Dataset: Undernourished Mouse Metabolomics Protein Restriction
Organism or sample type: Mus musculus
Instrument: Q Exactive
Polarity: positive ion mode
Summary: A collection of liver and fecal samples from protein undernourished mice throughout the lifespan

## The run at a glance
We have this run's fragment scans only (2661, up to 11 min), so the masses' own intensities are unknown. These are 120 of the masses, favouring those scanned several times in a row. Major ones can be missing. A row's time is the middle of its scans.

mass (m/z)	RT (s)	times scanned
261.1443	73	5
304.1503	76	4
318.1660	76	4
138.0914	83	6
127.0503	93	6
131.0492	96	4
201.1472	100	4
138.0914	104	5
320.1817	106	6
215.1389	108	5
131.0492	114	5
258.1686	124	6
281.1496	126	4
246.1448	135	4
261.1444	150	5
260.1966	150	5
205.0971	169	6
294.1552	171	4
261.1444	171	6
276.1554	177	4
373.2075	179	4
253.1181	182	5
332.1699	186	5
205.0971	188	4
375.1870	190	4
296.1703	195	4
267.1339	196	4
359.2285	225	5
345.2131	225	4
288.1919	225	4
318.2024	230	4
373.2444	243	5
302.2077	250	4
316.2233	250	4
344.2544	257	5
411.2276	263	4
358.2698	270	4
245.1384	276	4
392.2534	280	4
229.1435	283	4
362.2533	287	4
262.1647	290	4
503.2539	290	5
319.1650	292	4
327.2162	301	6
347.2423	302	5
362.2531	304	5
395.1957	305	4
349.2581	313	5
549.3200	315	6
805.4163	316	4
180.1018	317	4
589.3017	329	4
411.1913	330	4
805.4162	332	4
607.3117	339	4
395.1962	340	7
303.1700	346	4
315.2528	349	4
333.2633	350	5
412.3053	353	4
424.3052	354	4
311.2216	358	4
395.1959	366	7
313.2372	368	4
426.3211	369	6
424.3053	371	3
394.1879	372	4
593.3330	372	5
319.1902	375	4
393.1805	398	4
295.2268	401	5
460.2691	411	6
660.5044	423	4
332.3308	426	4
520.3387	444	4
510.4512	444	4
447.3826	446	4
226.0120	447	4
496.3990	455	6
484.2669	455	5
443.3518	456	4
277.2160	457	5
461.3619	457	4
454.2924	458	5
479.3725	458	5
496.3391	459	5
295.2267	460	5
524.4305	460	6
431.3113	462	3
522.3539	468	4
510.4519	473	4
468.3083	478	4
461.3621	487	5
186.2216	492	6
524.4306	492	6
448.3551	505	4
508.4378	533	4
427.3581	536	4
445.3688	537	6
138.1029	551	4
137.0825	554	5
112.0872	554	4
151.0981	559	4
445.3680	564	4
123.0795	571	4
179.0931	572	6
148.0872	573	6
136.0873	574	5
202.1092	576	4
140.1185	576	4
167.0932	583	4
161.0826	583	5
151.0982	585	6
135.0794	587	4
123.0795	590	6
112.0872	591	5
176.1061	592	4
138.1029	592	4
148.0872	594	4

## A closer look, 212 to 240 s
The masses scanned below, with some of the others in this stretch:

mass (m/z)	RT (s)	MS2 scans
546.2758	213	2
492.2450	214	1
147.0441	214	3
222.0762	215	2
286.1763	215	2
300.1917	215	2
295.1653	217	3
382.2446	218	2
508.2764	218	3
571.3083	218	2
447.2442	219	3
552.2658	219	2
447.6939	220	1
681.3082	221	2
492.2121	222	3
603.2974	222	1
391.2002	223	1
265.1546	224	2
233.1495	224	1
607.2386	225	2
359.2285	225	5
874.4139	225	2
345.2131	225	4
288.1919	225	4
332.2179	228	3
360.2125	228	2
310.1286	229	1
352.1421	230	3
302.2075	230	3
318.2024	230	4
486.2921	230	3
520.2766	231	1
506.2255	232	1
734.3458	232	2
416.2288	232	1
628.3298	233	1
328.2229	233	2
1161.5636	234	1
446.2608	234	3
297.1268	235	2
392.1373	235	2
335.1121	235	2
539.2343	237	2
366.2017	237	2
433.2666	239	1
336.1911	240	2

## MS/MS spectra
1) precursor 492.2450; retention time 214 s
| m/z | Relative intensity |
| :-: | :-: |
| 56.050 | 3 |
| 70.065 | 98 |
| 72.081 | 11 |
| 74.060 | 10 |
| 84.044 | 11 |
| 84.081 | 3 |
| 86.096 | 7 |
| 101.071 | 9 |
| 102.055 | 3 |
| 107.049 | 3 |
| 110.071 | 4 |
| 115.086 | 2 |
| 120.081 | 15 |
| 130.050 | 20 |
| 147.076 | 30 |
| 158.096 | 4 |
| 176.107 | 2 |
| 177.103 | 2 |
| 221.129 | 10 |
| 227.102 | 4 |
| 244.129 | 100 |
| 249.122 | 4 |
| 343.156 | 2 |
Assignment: Composition C23H34N5O7+; not identified further. Confidence 1.00.
Annotated peaks: 70.065 C4H8N+; 72.081 C4H10N+; 74.060 C3H8NO+; 84.044 C4H6NO+; 86.096 C5H12N+; 101.071 C4H9N2O+; 120.081 C8H10N+; 130.050 C5H8NO3+; 147.076 C5H11N2O3+; 158.096 C11H12N+; 221.129 C12H17N2O2+; 244.129 C10H18N3O4+; 249.122 C13H17N2O3+

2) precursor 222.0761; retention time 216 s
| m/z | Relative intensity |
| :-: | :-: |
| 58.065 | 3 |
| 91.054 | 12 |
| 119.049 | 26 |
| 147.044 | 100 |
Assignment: Composition C11H12NO4+; not identified further. Confidence 1.00.
Annotated peaks: 91.054 C7H7+; 119.049 C8H7O+; 147.044 C9H7O2+

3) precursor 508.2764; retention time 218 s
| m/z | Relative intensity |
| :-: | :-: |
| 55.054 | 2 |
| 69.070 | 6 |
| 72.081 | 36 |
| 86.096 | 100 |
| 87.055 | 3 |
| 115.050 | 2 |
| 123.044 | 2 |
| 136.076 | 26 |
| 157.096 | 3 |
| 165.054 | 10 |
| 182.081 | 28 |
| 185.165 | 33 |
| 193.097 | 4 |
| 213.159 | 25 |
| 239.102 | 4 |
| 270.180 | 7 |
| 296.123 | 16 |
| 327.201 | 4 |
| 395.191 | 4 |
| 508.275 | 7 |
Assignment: Ion C24H38N5O7+, likely [M+H]+ of C24H37N5O7; structure open. Confidence 1.00. Class: Polypeptides.
Structure candidates for C24H37N5O7 [M+H]+, most likely first: 0.20 CCC(C)C(N)C(=O)NC(C(=O)NCC(=O)NCC(=O)NC(Cc1ccc(O)cc1)C(=O)O)C(C)C (in silico); 0.80 something else
Annotated peaks: 69.070 C5H9+; 72.081 C4H10N+; 86.096 C5H12N+; 136.076 C8H10NO+; 165.054 C9H9O3+; 182.081 C9H12NO3+; 185.165 C10H21N2O+; 213.159 C11H21N2O2+; 239.102 C11H15N2O4+; 270.180 C13H24N3O3+; 296.123 C13H18N3O5+; 395.191 C18H27N4O6+; 508.275 C24H38N5O7+ precursor

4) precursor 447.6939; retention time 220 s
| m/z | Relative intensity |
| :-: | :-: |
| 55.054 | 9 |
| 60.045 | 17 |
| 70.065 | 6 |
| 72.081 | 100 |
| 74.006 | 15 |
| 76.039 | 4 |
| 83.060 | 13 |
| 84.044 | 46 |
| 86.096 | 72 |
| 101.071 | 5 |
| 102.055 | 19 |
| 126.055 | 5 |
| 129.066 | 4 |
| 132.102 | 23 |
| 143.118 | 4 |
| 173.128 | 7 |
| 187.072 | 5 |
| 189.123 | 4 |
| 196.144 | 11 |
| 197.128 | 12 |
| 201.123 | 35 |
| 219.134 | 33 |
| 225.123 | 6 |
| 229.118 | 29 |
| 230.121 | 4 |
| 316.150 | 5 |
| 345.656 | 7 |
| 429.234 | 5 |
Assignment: Fragments with one fitting formula: 173.128 C8H17N2O2+, 132.102 C6H14NO2+, 102.055 C4H8NO2+, 86.096 C5H12N+, 84.044 C4H6NO+, 83.060 C4H7N2+, 72.081 C4H10N+, 70.065 C4H8N+, 60.045 C2H6NO+, 55.054 C4H7+.

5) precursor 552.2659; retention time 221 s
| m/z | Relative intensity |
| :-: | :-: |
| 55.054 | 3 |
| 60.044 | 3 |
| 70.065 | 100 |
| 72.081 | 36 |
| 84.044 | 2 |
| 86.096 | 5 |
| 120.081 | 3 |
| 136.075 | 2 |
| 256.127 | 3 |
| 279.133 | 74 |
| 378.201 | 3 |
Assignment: Best ion formula, uncertain: C25H38N5O9+. Confidence 0.58.
Annotated peaks: 70.065 C4H8N+; 72.081 C4H10N+; 86.096 C5H12N+; 279.133 C14H19N2O4+

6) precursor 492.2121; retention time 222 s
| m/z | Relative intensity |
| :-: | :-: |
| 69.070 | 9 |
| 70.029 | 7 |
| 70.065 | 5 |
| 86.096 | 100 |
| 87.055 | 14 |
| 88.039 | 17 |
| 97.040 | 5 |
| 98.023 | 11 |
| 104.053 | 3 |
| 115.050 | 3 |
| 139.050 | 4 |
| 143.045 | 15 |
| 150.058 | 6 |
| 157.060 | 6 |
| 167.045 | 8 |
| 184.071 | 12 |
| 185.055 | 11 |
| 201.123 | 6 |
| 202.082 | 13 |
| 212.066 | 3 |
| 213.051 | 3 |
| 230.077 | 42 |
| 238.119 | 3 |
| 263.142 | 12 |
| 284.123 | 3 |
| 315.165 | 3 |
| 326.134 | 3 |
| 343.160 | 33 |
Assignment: Ion C19H34N5O8S+, likely [M+H]+ of C19H33N5O8S; structure open. Confidence 0.98.
Structure candidates for C19H33N5O8S [M+H]+, most likely first: 0.13 CSCCC(NC(=O)C(CC(C)C)NC(=O)C(CC(=O)O)NC(=O)C(N)CC(N)=O)C(=O)O (in silico); 0.07 CCC(C)C(NC(=O)C(CC(=O)O)NC(=O)C(N)CC(N)=O)C(=O)NC(CCSC)C(=O)O (in silico); 0.80 something else
Annotated peaks: 69.070 C5H9+; 70.029 C3H4NO+; 70.065 C4H8N+; 86.096 C5H12N+; 87.055 C3H7N2O+; 88.039 C3H6NO2+; 97.040 C4H5N2O+; 98.023 C4H4NO2+; 143.045 C5H7N2O3+; 150.058 C5H12NO2S+; 157.060 C6H9N2O3+; 167.045 C7H7N2O3+; 184.071 C7H10N3O3+; 185.055 C7H9N2O4+; 201.123 C9H17N2O3+; 202.082 C7H12N3O4+; 230.077 C8H12N3O5+; 263.142 C11H23N2O3S+; 343.160 C14H23N4O6+

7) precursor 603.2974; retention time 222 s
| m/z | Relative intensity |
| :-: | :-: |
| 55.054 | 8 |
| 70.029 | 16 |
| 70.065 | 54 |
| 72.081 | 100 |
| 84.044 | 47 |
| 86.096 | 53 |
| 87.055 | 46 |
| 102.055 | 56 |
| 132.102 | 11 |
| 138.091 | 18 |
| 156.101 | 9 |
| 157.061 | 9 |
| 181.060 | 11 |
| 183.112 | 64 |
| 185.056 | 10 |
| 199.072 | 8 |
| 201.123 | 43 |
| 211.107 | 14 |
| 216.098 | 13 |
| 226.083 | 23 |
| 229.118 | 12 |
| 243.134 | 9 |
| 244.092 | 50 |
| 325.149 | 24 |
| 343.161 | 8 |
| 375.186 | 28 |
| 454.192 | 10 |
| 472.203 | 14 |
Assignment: Ion C25H43N6O11+, likely [M+H]+ of C25H42N6O11; structure open. Confidence 0.99.
Annotated peaks: 55.054 C4H7+; 70.029 C3H4NO+; 70.065 C4H8N+; 72.081 C4H10N+; 84.044 C4H6NO+; 86.096 C5H12N+; 87.055 C3H7N2O+; 102.055 C4H8NO2+; 132.102 C6H14NO2+; 138.091 C8H12NO+; 156.101 C8H14NO2+; 157.061 C6H9N2O3+; 181.060 C8H9N2O3+; 183.112 C9H15N2O2+; 185.056 C7H9N2O4+; 201.123 C9H17N2O3+; 211.107 C10H15N2O3+; 216.098 C8H14N3O4+; 226.083 C11H14O5+•; 229.118 C10H17N2O4+; 243.134 C11H19N2O4+; 244.092 C9H14N3O5+; 454.192 C19H28N5O8+; 472.203 C19H30N5O9+

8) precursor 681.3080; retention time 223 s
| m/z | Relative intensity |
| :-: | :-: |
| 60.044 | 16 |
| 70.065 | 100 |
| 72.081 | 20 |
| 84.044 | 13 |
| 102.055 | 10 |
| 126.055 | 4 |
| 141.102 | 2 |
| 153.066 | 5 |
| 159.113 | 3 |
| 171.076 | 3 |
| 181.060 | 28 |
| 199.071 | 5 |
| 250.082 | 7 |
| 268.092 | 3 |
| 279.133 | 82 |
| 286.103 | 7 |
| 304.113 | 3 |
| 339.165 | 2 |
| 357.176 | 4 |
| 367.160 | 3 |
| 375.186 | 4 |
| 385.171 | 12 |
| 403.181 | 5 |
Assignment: Ion C30H45N6O12+, likely [M+H]+ of C30H44N6O12; structure open. Confidence 0.97.
Structure candidates for C30H44N6O12 [M+H]+, most likely first: 0.19 CC(C)C(NC(=O)C(CO)NC(=O)C(CO)NC(=O)C(N)CCC(=O)O)C(=O)N1CCCC1C(=O)NC(Cc1ccc(O)cc1)C(=O)O (in silico); 0.81 something else
Annotated peaks: 60.044 C2H6NO+; 70.065 C4H8N+; 72.081 C4H10N+; 84.044 C4H6NO+; 102.055 C4H8NO2+; 153.066 C7H9N2O2+; 181.060 C8H9N2O3+; 199.071 C8H11N2O4+; 250.082 C11H12N3O4+; 279.133 C14H19N2O4+; 286.103 C11H16N3O6+

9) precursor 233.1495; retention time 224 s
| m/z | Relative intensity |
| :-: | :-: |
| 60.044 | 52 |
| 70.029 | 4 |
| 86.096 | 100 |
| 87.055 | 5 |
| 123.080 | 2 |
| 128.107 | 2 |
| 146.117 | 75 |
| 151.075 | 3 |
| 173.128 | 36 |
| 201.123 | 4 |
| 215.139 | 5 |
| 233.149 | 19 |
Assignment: Level 3: related to the [M+H]+ ion of Serylleucine, CC(C)CC(NC(=O)C(N)CO)C(=O)O, with +CH2 (+14.0157 Da). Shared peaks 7, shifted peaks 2. That gives C10H20N2O4 ([M+H]+). Most simply one more CH2 (methylated form or homolog), position undetermined. Treat the relationship as a lead only.
Annotated peaks: 60.044 C2H6NO+; 70.029 C3H4NO+; 86.096 C5H12N+; 87.055 C3H7N2O+; 128.107 C7H14NO+; 146.117 C7H16NO2+; 173.128 C8H17N2O2+; 201.123 C9H17N2O3+; 215.139 C10H19N2O3+; 233.149 C10H21N2O4+ precursor

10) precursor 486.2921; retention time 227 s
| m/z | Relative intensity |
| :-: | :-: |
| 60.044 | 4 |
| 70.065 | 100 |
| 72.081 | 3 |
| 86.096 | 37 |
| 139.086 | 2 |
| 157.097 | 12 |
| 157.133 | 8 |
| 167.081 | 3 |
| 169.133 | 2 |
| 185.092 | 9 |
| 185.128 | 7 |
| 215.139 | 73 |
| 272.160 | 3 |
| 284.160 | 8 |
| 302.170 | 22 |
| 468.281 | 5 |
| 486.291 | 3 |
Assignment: Ion C22H40N5O7+, likely [M+H]+ of C22H39N5O7; structure open. Confidence 0.99.
Structure candidates for C22H39N5O7 [M+H]+, most likely first: 0.06 CC(C)CC(NC(=O)C(C)N)C(=O)NC(CO)C(=O)N1CCCC1C(=O)NC(C(=O)O)C(C)C (in silico); 0.06 CC(C)CC(N)C(=O)NC(C)C(=O)NC(CO)C(=O)N1CCCC1C(=O)NC(C(=O)O)C(C)C (in silico); 0.88 something else
Annotated peaks: 70.065 C4H8N+; 86.096 C5H12N+; 157.097 C7H13N2O2+; 157.133 C8H17N2O+; 185.092 C8H13N2O3+; 185.128 C9H17N2O2+; 215.139 C10H19N2O3+; 284.160 C13H22N3O4+; 302.170 C13H24N3O5+; 468.281 C22H38N5O6+; 486.291 C22H40N5O7+ precursor

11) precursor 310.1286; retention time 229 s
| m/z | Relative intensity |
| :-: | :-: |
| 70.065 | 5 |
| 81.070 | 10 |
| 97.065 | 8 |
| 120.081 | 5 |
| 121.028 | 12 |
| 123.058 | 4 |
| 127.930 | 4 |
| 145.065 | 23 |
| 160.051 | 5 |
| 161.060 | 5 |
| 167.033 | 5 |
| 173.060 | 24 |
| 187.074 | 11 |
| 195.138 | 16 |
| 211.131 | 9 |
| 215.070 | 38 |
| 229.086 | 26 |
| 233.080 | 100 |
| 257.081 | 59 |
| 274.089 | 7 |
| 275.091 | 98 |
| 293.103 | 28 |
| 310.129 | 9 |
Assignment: Composition C15H20NO6+; not identified further. Confidence 0.99.
Annotated peaks: 81.070 C6H9+; 97.065 C6H9O+; 121.028 C7H5O2+; 145.065 C10H9O+; 161.060 C10H9O2+; 167.033 C8H7O4+; 173.060 C11H9O2+; 195.138 C12H19O2+; 215.070 C13H11O3+; 229.086 C14H13O3+; 233.080 C13H13O4+; 257.081 C15H13O4+; 275.091 C15H15O5+; 293.103 C15H17O6+; 310.129 C15H20NO6+ precursor

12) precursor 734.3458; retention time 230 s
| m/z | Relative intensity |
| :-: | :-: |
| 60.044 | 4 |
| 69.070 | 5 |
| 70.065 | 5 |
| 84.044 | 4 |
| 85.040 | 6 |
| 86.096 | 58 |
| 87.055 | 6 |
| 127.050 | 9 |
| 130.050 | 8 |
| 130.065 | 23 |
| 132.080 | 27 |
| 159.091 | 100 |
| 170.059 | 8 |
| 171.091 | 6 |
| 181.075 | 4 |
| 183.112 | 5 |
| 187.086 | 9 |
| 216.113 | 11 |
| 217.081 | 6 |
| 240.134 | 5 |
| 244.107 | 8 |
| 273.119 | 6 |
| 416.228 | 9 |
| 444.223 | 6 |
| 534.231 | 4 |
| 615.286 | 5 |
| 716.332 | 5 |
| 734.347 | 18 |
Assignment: Fragments with one fitting formula: 171.091 C11H11N2+, 159.091 C10H11N2+, 132.080 C9H10N+, 130.065 C9H8N+, 130.050 C5H8NO3+, 127.050 C5H7N2O2+, 87.055 C3H7N2O+, 86.096 C5H12N+, 85.040 C3H5N2O+, 70.065 C4H8N+. Tentative formulas, best first: C31H52N5O15+ 0.09.

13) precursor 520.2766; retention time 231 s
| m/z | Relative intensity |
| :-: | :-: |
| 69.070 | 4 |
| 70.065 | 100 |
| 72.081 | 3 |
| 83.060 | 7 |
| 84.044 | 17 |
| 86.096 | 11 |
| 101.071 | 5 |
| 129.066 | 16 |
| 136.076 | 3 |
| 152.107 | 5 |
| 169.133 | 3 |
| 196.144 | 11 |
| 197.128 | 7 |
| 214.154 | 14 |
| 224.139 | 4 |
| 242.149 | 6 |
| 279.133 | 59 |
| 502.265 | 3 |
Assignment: Ion C25H38N5O7+, likely [M+H]+ of C25H37N5O7; structure open. Confidence 0.99.
Structure candidates for C25H37N5O7 [M+H]+, most likely first: 0.17 CCC(C)C(NC(=O)C(N)CCC(N)=O)C(=O)N1CCCC1C(=O)NC(Cc1ccc(O)cc1)C(=O)O (in silico); 0.83 something else
Annotated peaks: 69.070 C5H9+; 70.065 C4H8N+; 83.060 C4H7N2+; 84.044 C4H6NO+; 86.096 C5H12N+; 101.071 C4H9N2O+; 129.066 C5H9N2O2+; 152.107 C9H14NO+; 196.144 C10H18N3O+; 197.128 C10H17N2O2+; 214.154 C10H20N3O2+; 242.149 C11H20N3O3+; 279.133 C14H19N2O4+

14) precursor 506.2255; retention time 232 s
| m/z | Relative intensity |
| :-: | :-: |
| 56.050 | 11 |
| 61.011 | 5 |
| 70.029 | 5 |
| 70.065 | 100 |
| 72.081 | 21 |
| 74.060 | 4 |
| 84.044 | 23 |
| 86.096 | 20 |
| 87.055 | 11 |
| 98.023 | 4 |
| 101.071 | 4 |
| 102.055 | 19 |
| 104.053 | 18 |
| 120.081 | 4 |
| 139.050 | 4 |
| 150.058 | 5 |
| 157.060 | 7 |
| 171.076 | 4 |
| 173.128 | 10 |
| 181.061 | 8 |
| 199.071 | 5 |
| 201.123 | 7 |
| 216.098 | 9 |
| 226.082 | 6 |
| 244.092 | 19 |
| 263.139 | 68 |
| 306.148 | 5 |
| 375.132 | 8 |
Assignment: Fragments with one fitting formula: 173.128 C8H17N2O2+, 157.060 C6H9N2O3+, 102.055 C4H8NO2+, 87.055 C3H7N2O+, 86.096 C5H12N+, 84.044 C4H6NO+, 72.081 C4H10N+, 70.065 C4H8N+, 56.050 C3H6N+.

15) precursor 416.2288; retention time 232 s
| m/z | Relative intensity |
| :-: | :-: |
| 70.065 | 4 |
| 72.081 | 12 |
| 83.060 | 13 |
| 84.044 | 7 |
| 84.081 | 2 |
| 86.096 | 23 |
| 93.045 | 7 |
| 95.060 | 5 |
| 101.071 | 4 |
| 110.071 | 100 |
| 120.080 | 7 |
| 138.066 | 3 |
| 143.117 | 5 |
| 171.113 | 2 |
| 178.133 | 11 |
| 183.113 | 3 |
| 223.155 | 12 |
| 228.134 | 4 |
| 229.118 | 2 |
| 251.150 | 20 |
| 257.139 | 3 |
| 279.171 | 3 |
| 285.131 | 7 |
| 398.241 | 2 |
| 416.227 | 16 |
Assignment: [M+H]+ of C21H29N5O4; a weak lead is CC(C)CC(NC(=O)C(N)Cc1cnc[nH]1)C(=O)NC(Cc1ccccc1)C(=O)O or something close to it. Confidence 0.52.
Annotated peaks: 70.065 C4H8N+; 72.081 C4H10N+; 83.060 C4H7N2+; 84.044 C4H6NO+; 86.096 C5H12N+; 93.045 C5H5N2+; 95.060 C5H7N2+; 101.071 C4H9N2O+; 110.071 C5H8N3+; 120.080 C8H10N+; 143.117 C7H15N2O+; 178.133 C10H16N3+; 223.155 C11H19N4O+; 251.150 C12H19N4O2+; 416.227 C21H30N5O4+ precursor

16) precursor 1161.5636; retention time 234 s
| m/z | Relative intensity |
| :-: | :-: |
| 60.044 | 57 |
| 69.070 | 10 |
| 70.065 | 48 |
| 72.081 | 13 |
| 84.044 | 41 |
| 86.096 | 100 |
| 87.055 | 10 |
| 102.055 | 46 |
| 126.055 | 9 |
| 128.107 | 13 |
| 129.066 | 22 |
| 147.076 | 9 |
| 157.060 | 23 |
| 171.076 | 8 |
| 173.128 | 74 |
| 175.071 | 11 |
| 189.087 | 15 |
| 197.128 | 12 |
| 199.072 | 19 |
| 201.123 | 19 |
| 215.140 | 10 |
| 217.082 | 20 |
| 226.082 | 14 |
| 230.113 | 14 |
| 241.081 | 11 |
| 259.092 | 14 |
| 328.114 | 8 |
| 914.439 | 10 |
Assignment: Fragments with one fitting formula: 173.128 C8H17N2O2+, 171.076 C7H11N2O3+, 157.060 C6H9N2O3+, 147.076 C5H11N2O3+, 129.066 C5H9N2O2+, 128.107 C7H14NO+, 126.055 C6H8NO2+, 102.055 C4H8NO2+, 87.055 C3H7N2O+, 86.096 C5H12N+, 84.044 C4H6NO+, 72.081 C4H10N+, 70.065 C4H8N+, 69.070 C5H9+, 60.044 C2H6NO+.

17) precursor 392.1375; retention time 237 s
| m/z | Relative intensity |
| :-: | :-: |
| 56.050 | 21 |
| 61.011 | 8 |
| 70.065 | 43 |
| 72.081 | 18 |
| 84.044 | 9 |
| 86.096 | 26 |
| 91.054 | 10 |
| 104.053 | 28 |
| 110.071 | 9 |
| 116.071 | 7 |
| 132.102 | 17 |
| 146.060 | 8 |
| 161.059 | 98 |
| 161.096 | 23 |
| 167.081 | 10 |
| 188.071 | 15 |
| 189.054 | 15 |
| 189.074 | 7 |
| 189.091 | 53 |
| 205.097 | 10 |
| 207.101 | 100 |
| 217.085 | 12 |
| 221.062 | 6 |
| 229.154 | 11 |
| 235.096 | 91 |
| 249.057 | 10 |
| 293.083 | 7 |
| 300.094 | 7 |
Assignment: Best ion formula, uncertain: C16H26NO8S+. Confidence 0.69.
Annotated peaks: 61.011 C2H5S+; 91.054 C7H7+; 161.059 C10H9O2+; 161.096 C11H13O+; 188.071 C11H10NO2+; 189.054 C11H9O3+; 189.091 C12H13O2+; 207.101 C12H15O3+; 217.085 C13H13O3+; 235.096 C13H15O4+; 249.057 C13H13O3S+; 293.083 C15H17O4S+

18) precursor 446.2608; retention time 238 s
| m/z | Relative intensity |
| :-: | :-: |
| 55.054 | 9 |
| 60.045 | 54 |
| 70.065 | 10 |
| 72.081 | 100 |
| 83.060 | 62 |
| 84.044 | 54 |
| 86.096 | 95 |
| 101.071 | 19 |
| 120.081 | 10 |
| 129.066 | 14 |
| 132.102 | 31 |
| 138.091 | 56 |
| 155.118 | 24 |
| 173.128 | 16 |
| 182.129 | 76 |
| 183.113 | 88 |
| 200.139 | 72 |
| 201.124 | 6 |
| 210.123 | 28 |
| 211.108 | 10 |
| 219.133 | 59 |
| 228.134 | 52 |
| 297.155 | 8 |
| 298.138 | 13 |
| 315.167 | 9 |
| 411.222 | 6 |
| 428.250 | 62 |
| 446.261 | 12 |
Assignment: Ion C19H36N5O7+, likely [M+H]+ of C19H35N5O7; structure open. Confidence 0.97.
Structure candidates for C19H35N5O7 [M+H]+, most likely first: 0.07 CC(C)CC(NC(=O)C(CO)NC(=O)C(NC(=O)C(N)CCC(N)=O)C(C)C)C(=O)O (in silico); 0.04 CCC(C)C(NC(=O)C(CO)NC(=O)C(NC(=O)C(N)CCC(N)=O)C(C)C)C(=O)O (in silico); 0.89 something else
Annotated peaks: 55.054 C4H7+; 60.045 C2H6NO+; 70.065 C4H8N+; 72.081 C4H10N+; 83.060 C4H7N2+; 84.044 C4H6NO+; 86.096 C5H12N+; 101.071 C4H9N2O+; 120.081 C8H10N+; 129.066 C5H9N2O2+; 132.102 C6H14NO2+; 138.091 C8H12NO+; 155.118 C8H15N2O+; 173.128 C8H17N2O2+; 182.129 C9H16N3O+; 183.113 C9H15N2O2+; 200.139 C9H18N3O2+; 201.124 C9H17N2O3+; 210.123 C10H16N3O2+; 211.108 C10H15N2O3+; 219.133 C9H19N2O4+; 228.134 C10H18N3O3+; 297.155 C13H21N4O4+; 315.167 C13H23N4O5+; 411.222 C19H31N4O6+; 428.250 C19H34N5O6+; 446.261 C19H36N5O7+ precursor

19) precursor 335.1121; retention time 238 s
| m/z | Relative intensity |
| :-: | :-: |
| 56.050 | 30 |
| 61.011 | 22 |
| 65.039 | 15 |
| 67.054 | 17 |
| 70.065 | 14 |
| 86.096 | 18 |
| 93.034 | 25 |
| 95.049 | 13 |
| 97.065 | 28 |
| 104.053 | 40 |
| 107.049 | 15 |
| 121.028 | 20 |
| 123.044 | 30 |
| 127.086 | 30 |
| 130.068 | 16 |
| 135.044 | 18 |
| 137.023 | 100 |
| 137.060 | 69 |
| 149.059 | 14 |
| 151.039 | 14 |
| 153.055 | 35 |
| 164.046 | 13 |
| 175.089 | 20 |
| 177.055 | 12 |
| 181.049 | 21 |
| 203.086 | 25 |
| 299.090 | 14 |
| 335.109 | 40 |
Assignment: Precursor loses 2 H2O to 299.090. Fragments with one fitting formula: 153.055 C8H9O3+, 127.086 C6H11N2O+, 123.044 C7H7O2+, 107.049 C7H7O+, 97.065 C6H9O+, 95.049 C6H7O+, 93.034 C6H5O+, 86.096 C5H12N+, 70.065 C4H8N+, 67.054 C5H7+, 65.039 C5H5+, 56.050 C3H6N+.

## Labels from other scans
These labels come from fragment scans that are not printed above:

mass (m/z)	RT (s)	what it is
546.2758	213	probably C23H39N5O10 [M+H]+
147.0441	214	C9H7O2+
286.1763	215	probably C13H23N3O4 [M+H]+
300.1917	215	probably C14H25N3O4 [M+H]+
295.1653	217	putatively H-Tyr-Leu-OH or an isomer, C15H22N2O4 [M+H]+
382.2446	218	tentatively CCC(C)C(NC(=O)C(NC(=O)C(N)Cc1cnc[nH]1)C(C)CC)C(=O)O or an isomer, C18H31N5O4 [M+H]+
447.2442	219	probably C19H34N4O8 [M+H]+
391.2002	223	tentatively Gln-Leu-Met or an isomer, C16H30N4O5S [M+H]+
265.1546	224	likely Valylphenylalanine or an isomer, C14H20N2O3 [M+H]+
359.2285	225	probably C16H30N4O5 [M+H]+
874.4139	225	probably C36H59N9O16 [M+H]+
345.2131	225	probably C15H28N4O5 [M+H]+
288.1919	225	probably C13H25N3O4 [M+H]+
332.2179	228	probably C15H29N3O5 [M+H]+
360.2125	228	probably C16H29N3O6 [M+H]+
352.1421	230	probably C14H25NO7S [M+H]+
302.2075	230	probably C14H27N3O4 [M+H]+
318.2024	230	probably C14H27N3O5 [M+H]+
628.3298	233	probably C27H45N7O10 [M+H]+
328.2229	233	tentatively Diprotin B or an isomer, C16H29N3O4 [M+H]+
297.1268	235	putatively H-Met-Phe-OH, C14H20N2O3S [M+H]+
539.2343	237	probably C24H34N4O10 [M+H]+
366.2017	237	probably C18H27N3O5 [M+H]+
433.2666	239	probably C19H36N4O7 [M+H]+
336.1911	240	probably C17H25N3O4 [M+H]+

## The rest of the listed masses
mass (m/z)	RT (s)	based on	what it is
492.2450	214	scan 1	C23H34N5O7+
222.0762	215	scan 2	C11H12NO4+
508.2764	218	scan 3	probably C24H37N5O7 [M+H]+
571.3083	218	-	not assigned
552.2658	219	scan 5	tentatively C25H38N5O9+
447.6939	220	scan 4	not assigned
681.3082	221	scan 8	probably C30H44N6O12 [M+H]+
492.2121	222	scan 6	probably C19H33N5O8S [M+H]+
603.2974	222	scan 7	probably C25H42N6O11 [M+H]+
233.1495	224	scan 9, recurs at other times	probably C10H20N2O4 [M+H]+ (perhaps background, or a peak's tail)
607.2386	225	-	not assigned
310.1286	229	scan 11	C15H20NO6+
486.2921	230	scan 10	probably C22H39N5O7 [M+H]+
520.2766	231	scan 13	probably C25H37N5O7 [M+H]+
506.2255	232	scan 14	not assigned
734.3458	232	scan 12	not assigned
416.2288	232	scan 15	tentatively CC(C)CC(NC(=O)C(N)Cc1cnc[nH]1)C(=O)NC(Cc1ccccc1)C(=O)O or an isomer, C21H29N5O4 [M+H]+
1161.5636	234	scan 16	not assigned
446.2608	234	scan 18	probably C19H35N5O7 [M+H]+
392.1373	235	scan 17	tentatively C16H26NO8S+
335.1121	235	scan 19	not assigned